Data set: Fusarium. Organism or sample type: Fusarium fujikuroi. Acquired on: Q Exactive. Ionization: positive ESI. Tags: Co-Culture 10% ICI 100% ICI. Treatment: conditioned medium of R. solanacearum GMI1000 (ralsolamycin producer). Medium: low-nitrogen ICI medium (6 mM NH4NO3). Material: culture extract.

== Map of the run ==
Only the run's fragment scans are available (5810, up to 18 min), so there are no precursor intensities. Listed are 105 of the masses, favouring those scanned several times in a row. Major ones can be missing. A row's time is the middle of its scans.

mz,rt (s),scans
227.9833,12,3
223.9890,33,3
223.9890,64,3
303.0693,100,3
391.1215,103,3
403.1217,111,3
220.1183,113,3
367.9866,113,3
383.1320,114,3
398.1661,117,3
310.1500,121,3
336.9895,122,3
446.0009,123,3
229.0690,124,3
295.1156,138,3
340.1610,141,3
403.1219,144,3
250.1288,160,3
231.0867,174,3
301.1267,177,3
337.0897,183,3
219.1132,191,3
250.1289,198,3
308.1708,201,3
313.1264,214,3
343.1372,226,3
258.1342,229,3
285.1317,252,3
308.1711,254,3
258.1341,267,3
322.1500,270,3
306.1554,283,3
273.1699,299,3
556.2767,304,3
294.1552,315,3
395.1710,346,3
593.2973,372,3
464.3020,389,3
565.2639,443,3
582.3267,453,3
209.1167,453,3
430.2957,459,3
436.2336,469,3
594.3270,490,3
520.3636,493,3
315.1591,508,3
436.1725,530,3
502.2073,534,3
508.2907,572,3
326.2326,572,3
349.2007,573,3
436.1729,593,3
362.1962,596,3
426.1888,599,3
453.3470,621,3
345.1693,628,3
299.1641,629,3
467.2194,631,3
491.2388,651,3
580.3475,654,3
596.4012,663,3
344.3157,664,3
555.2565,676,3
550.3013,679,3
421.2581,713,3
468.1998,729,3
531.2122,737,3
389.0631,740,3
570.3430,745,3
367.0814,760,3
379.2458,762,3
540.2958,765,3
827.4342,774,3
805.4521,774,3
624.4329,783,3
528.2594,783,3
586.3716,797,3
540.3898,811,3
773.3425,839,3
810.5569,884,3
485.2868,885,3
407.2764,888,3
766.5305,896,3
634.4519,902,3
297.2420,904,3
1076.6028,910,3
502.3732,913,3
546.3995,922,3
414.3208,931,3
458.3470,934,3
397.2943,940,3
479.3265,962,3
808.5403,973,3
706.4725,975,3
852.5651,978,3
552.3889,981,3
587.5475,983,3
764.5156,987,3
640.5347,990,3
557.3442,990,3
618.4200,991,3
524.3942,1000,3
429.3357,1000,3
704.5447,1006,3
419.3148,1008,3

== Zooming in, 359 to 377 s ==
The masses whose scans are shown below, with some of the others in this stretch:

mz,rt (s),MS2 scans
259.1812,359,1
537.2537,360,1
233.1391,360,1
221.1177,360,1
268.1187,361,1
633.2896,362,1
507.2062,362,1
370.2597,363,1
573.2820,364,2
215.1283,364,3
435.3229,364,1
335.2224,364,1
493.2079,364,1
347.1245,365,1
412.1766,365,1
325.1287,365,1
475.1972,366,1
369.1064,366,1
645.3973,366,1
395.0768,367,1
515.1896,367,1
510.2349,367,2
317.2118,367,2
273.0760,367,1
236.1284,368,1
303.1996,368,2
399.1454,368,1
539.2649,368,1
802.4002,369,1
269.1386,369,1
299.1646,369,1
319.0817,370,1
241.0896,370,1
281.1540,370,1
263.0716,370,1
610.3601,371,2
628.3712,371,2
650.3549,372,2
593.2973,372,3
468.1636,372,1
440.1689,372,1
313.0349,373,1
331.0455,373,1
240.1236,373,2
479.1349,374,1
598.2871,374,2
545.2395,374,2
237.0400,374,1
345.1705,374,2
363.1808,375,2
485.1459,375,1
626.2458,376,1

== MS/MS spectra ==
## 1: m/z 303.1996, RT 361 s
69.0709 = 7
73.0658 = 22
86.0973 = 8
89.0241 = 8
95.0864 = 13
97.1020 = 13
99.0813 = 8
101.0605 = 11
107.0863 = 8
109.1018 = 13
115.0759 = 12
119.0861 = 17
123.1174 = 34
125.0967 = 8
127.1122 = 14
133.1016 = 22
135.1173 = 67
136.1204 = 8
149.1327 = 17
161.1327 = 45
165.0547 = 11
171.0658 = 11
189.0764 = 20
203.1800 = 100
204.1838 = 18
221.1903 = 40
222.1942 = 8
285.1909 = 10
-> Candidate ion formulas, none certain: C16H31O3S+ 0.71. Under C16H31O3S+: assigned ions: 221.1903 C15H25O+, 203.1800 C15H23+, 161.1327 C12H17+, 149.1327 C11H17+, 135.1173 C10H15+, 133.1016 C10H13+, 127.1122 C8H15O+, 125.0967 C8H13O+, 123.1174 C9H15+, 119.0861 C9H11+, 115.0759 C6H11O2+, 109.1018 C8H13+, 107.0863 C8H11+, 101.0605 C5H9O2+, 99.0813 C6H11O+, 97.1020 C7H13+, 95.0864 C7H11+, 89.0241 C3H5O3+, 73.0658 C4H9O+, 69.0709 C5H9+. Losses from the precursor: H2O to 285.1909.

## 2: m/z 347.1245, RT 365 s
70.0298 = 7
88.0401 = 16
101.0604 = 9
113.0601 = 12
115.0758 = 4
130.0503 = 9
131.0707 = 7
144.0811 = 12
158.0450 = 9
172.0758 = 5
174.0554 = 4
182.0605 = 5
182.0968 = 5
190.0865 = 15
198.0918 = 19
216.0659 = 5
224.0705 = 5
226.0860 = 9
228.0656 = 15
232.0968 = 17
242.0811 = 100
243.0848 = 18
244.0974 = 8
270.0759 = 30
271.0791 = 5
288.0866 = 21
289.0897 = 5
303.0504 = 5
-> Candidate ion formulas, none certain: C17H19N2O6+ 0.19. Low-mass fragments fit 144.0811 C10H10N+, 130.0503 C5H8NO3+, 113.0601 C6H9O2+, 101.0604 C5H9O2+, 88.0401 C3H6NO2+, 70.0298 C3H4NO+.

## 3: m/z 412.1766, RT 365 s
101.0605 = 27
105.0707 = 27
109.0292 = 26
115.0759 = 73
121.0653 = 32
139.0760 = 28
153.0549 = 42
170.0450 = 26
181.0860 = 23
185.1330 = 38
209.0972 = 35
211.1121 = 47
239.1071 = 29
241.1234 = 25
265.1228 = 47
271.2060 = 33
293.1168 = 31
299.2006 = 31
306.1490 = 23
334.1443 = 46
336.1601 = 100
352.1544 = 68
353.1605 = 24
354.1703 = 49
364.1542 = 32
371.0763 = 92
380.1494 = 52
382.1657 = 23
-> Likely calcium adduct ion: CaC16H35NO6Cl+.

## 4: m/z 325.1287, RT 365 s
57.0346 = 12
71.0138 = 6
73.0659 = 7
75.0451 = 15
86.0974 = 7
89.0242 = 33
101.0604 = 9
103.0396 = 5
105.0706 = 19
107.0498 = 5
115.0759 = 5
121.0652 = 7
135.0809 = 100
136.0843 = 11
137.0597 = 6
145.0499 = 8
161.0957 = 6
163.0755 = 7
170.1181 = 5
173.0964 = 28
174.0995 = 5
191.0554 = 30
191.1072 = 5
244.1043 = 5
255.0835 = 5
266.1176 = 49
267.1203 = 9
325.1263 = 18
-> Best ion formula, uncertain: C16H21O7+.
Peak formulas, by exact mass:
  57.0346: C3H5O+
  71.0138: C3H3O2+
  73.0659: C4H9O+
  75.0451: C3H7O2+
  89.0242: C3H5O3+
  101.0604: C5H9O2+
  103.0396: C4H7O3+
  105.0706: C8H9+
  107.0498: C7H7O+
  115.0759: C6H11O2+
  137.0597: C8H9O2+
  145.0499: C6H9O4+
  161.0957: C11H13O+
  163.0755: C10H11O2+
  173.0964: C12H13O+
  191.0554: C7H11O6+
  191.1072: C12H15O2+
  325.1263: precursor

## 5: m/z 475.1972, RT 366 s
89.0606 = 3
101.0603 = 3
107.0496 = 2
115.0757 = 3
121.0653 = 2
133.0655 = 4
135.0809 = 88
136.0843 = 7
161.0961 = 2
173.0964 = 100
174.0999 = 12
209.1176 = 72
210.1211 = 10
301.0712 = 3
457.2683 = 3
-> Candidate ion formulas, none certain: C26H27N4O5+ 0.10.

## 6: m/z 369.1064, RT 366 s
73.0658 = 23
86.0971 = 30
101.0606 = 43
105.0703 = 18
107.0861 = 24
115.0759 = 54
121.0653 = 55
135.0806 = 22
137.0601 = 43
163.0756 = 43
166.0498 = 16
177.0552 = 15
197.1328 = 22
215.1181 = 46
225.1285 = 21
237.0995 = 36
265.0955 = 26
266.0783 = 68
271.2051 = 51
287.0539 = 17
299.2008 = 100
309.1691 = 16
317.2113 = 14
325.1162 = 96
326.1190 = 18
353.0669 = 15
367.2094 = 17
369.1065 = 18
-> Low-mass fragments fit 115.0759 C6H11O2+, 107.0861 C8H11+, 105.0703 C8H9+, 101.0606 C5H9O2+, 86.0971 C5H12N+, 73.0658 C4H9O+. Commonly read as 86.0971 (leucine or isoleucine immonium), though other structures fit.

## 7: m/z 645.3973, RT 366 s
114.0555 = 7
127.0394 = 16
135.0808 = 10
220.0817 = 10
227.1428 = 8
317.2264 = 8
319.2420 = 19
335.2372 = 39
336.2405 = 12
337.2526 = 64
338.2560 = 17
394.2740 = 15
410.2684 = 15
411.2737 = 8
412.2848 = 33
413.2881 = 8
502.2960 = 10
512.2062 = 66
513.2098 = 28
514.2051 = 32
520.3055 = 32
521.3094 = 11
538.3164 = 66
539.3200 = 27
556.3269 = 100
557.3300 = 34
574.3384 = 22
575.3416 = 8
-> Low-mass fragments fit 127.0394 C6H7O3+, 114.0555 C5H8NO2+.

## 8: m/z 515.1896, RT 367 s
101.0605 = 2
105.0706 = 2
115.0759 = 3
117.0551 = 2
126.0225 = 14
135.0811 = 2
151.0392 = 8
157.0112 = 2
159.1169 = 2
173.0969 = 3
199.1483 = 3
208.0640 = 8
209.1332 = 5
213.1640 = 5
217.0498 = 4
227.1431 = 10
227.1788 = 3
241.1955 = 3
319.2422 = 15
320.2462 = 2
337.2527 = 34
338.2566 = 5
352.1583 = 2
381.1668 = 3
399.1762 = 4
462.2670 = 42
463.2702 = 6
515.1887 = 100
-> Best ion formula, uncertain: C25H32NaO10+. This ion alone may not settle the call.

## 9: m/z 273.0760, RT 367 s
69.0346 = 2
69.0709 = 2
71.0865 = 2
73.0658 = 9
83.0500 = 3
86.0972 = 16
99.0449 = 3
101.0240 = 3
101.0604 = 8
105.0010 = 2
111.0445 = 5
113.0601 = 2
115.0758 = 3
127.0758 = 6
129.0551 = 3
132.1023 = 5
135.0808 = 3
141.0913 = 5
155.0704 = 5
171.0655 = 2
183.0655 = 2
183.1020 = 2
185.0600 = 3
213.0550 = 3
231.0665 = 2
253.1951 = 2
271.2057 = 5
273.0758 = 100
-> Losses from the precursor: C2H2O to 231.0665, C2H4O2 to 213.0550. Low-mass fragments fit 132.1023 C6H14NO2+, 115.0758 C6H11O2+, 111.0445 C6H7O2+, 101.0604 C5H9O2+, 101.0240 C4H5O3+, 99.0449 C5H7O2+, 86.0972 C5H12N+, 83.0500 C5H7O+, 73.0658 C4H9O+, 71.0865 C5H11+, 69.0709 C5H9+, 69.0346 C4H5O+. Commonly read as 86.0972 (leucine or isoleucine immonium), though other structures fit.

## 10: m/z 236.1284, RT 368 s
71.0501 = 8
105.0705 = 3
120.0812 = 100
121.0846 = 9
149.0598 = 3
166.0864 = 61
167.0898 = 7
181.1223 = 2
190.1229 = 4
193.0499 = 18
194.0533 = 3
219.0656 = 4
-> Phe-C4:0, C13H17NO3, [M+H]+, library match (level 2). SMILES CCCC(=O)NC(Cc1ccccc1)C(=O)O Regioisomers cannot be ruled out by MS2.
Peak formulas, by exact mass:
  71.0501: C4H7O+ (piece *C(=O)CCC)
  120.0812: C8H10N+ phenylalanine immonium
  149.0598: C9H9O2+ (piece *C(Cc1ccccc1)C(=O)O)
  166.0864: C9H12NO2+ (piece *NC(Cc1ccccc1)C(=O)O)
  190.1229: C12H16NO+

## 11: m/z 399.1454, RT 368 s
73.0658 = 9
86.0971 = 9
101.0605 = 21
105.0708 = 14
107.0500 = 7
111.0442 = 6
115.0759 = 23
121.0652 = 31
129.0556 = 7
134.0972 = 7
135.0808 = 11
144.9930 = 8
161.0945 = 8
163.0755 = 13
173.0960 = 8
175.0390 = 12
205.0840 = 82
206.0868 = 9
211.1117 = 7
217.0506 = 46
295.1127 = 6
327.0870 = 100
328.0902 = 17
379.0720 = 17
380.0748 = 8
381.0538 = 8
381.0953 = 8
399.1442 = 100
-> Low-mass fragments fit 134.0972 C9H12N+, 129.0556 C6H9O3+, 115.0759 C6H11O2+, 107.0500 C7H7O+, 105.0708 C8H9+, 101.0605 C5H9O2+, 86.0971 C5H12N+, 73.0658 C4H9O+.

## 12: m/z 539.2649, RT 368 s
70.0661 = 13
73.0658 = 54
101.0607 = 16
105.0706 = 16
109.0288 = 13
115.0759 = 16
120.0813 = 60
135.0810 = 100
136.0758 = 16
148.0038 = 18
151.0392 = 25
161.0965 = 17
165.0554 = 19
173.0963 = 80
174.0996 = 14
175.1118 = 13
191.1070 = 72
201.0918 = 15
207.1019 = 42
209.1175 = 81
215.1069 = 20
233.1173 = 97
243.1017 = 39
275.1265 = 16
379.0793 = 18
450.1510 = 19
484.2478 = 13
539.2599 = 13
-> Low-mass fragments fit 120.0813 C8H10N+, 115.0759 C6H11O2+, 109.0288 C6H5O2+, 105.0706 C8H9+, 101.0607 C5H9O2+, 73.0658 C4H9O+, 70.0661 C4H8N+. Commonly read as 120.0813 (phenylalanine immonium), though other structures fit.

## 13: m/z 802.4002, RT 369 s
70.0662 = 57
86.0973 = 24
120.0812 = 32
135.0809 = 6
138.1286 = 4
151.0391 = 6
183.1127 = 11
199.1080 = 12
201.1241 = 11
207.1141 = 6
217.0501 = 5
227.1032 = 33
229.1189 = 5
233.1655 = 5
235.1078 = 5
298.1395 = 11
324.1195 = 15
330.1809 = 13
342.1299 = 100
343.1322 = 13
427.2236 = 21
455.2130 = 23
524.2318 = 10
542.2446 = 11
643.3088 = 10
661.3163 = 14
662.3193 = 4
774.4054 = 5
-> Low-mass fragments fit 120.0812 C8H10N+, 86.0973 C5H12N+, 70.0662 C4H8N+. Commonly read as 120.0812 (phenylalanine immonium), 86.0973 (leucine or isoleucine immonium), 70.0662 (proline immonium), though other structures fit.

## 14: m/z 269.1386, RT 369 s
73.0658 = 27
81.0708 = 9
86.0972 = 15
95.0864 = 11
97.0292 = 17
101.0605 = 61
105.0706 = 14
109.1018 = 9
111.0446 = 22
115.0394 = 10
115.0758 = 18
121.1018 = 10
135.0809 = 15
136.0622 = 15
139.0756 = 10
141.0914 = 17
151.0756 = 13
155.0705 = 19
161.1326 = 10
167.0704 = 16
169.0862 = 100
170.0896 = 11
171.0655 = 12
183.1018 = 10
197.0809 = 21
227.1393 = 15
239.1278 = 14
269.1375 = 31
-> Losses from the precursor: CH2O to 239.1278. Low-mass fragments fit 161.1326 C12H17+, 121.1018 C9H13+, 115.0758 C6H11O2+, 115.0394 C5H7O3+, 111.0446 C6H7O2+, 109.1018 C8H13+, 105.0706 C8H9+, 101.0605 C5H9O2+, 97.0292 C5H5O2+, 95.0864 C7H11+, 86.0972 C5H12N+, 81.0708 C6H9+, 73.0658 C4H9O+. Commonly read as 86.0972 (leucine or isoleucine immonium), though other structures fit.

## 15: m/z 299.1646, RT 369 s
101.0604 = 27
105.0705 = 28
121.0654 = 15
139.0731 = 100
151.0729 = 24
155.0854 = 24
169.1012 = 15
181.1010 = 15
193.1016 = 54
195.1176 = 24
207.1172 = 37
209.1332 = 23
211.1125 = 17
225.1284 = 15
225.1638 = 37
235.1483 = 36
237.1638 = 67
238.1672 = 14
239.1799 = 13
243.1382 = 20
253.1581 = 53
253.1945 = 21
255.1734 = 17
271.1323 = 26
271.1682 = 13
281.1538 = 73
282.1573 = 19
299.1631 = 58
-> Low-mass fragments fit 169.1012 C13H13+, 155.0854 C12H11+, 105.0705 C8H9+, 101.0604 C5H9O2+.

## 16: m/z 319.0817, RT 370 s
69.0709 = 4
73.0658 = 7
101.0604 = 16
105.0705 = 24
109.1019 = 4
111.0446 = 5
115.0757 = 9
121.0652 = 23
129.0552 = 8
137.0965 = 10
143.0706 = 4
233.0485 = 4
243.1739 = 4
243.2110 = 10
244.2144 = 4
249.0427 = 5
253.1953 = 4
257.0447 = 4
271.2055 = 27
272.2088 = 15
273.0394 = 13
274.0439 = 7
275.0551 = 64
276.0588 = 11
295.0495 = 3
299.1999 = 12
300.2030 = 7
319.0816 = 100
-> Low-mass fragments fit 129.0552 C6H9O3+, 115.0757 C6H11O2+, 111.0446 C6H7O2+, 109.1019 C8H13+, 105.0705 C8H9+, 101.0604 C5H9O2+, 73.0658 C4H9O+, 69.0709 C5H9+.

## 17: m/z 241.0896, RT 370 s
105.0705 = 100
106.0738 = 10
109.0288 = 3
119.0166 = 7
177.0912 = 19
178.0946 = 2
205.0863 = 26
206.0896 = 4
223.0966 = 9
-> Candidate ion formulas, none certain: C12H17O3S+ 0.64. Under C12H17O3S+: fragment formulas: 205.0863 C12H13O3+, 177.0912 C11H13O2+, 119.0166 C4H7O2S+, 105.0705 C8H9+.

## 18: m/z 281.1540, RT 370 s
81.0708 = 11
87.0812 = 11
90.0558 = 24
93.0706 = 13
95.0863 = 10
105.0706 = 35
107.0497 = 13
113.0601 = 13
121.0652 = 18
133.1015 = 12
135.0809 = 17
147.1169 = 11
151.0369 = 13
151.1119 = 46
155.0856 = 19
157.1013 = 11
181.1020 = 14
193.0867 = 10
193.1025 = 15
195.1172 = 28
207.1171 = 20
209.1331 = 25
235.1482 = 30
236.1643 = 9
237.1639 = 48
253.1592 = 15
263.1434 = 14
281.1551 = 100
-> Best ion formula, uncertain: C19H21O2+.
Peak formulas, by exact mass:
  81.0708: C6H9+
  87.0812: C5H11O+
  93.0706: C7H9+
  95.0863: C7H11+
  105.0706: C8H9+
  107.0497: C7H7O+
  113.0601: C6H9O2+
  133.1015: C10H13+
  147.1169: C11H15+
  151.1119: C10H15O+
  155.0856: C12H11+
  157.1013: C12H13+
  181.1020: C14H13+
  193.1025: C15H13+
  195.1172: C15H15+
  207.1171: C16H15+
  209.1331: C16H17+
  235.1482: C18H19+
  237.1639: C18H21+
  253.1592: C18H21O+
  263.1434: C19H19O+
  281.1551: precursor

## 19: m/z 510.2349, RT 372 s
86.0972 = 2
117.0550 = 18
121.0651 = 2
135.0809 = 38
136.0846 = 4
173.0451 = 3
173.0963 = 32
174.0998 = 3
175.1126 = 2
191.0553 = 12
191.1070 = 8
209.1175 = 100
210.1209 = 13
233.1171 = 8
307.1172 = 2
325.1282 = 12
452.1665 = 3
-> Ion C25H36NO10+, likely [M+NH4]+ of C25H32O10; structure open. Class: Benzene and substituted derivatives.
Peak formulas, by exact mass:
  117.0550: C5H9O3+
  173.0963: C12H13O+
  191.0553: C7H11O6+
  191.1070: C12H15O2+
  209.1175: C12H17O3+
  233.1171: C14H17O3+
  325.1282: C16H21O7+

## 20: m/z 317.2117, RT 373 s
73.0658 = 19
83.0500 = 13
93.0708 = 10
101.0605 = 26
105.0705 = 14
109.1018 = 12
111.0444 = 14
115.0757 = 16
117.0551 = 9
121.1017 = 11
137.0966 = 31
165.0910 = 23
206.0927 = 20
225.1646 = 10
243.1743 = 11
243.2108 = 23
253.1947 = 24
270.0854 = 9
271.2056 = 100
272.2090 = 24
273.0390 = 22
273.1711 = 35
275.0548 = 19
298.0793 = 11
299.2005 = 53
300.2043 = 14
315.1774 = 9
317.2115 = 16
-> Ion C20H29O3+, likely [M+H]+ of C20H28O3; structure open.
Peak formulas, by exact mass:
  73.0658: C4H9O+
  83.0500: C5H7O+
  93.0708: C7H9+
  101.0605: C5H9O2+
  105.0705: C8H9+
  109.1018: C8H13+
  111.0444: C6H7O2+
  115.0757: C6H11O2+
  117.0551: C5H9O3+
  121.1017: C9H13+
  137.0966: C9H13O+
  165.0910: C10H13O2+
  225.1646: C17H21+
  243.1743: C17H23O+
  243.2108: C18H27+
  253.1947: C19H25+
  271.2056: C19H27O+
  299.2005: C20H27O2+
  317.2115: precursor
Chance of each structure for C20H28O3 [M+H]+:
  Gibberellin A12 aldehyde, C=C1CC23CC1CCC2C1(C)CCCC(C)(C(=O)O)C1C3C=O: 0.19
  C=C1C(=O)C23CCC4C(C)(C(=O)O)CCCC4(C)C2CCC1C3: 0.05
  12-hydroxy-kaura-9(11),16-dien-18-oic acid, C=C1CC23CCC4C(C)(C(=O)O)CCCC4(C)C2=CC(O)C1C3: 0.04
  other: 0.72

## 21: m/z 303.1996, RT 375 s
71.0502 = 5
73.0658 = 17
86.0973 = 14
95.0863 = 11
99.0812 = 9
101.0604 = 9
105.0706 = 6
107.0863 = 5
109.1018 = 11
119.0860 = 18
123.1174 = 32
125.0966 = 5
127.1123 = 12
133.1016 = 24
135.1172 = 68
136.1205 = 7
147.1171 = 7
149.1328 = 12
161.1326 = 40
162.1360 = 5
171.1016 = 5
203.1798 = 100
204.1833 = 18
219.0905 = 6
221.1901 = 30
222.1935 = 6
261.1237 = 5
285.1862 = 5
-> Low-mass fragments fit 127.1123 C8H15O+, 125.0966 C8H13O+, 123.1174 C9H15+, 109.1018 C8H13+, 101.0604 C5H9O2+, 99.0812 C6H11O+, 95.0863 C7H11+, 86.0973 C5H12N+, 73.0658 C4H9O+.

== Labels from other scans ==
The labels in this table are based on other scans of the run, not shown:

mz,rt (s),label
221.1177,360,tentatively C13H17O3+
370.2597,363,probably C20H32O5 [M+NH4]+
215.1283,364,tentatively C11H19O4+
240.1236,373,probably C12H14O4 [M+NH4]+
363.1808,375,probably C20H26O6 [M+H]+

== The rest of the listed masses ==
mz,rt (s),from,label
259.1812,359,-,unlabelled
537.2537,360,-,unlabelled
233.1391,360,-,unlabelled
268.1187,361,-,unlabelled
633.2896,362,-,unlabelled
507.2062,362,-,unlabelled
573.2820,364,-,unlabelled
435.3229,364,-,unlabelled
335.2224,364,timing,probably [M+H-H2O]+ of the molecule that gives 370.2597 (C20H32O5)
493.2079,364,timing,probably [M+H]+ of the molecule that gives 510.2349 (C25H32O10)
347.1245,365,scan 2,unlabelled
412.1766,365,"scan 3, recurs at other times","probably a calcium adduct ion (perhaps background, or a peak's tail)"
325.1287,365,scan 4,tentatively C16H21O7+
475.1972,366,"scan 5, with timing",probably [M+H-H2O]+ of the molecule that gives 510.2349 (C25H32O10)
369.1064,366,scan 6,unlabelled
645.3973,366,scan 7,unlabelled
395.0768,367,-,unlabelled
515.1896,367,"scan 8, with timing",probably [M+Na]+ of the molecule that gives 510.2349 (C25H32O10)
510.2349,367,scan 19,probably C25H32O10 [M+NH4]+
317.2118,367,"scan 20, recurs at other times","probably C20H28O3 [M+H]+ (perhaps background, or a peak's tail)"
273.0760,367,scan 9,unlabelled
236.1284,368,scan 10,"putatively Phe-C4:0, C13H17NO3 [M+H]+"
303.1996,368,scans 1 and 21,unlabelled
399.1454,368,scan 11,unlabelled
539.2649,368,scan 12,unlabelled
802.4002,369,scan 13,unlabelled
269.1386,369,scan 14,unlabelled
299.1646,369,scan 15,unlabelled
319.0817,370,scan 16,unlabelled
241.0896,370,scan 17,unlabelled
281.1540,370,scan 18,tentatively C19H21O2+
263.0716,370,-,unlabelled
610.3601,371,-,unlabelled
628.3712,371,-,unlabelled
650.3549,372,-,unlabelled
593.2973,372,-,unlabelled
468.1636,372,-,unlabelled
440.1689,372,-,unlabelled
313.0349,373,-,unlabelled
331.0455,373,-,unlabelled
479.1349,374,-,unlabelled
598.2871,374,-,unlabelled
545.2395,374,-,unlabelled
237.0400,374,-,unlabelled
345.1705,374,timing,probably [M+H-H2O]+ of the molecule that gives 363.1808 (C20H26O6)
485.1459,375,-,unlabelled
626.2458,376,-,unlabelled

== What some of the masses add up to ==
- At 363 s, 2 masses probably come from one molecule, C20H32O5: 370.2597 [M+NH4]+ and 335.2224 [M+H-H2O]+.
- At 367 s, 4 masses probably come from one molecule, C25H32O10: 510.2349 [M+NH4]+, 493.2079 [M+H]+, 515.1896 [M+Na]+ and 475.1972 [M+H-H2O]+.
- At 375 s, 2 masses probably come from one molecule, C20H26O6: 363.1808 [M+H]+ and 345.1705 [M+H-H2O]+.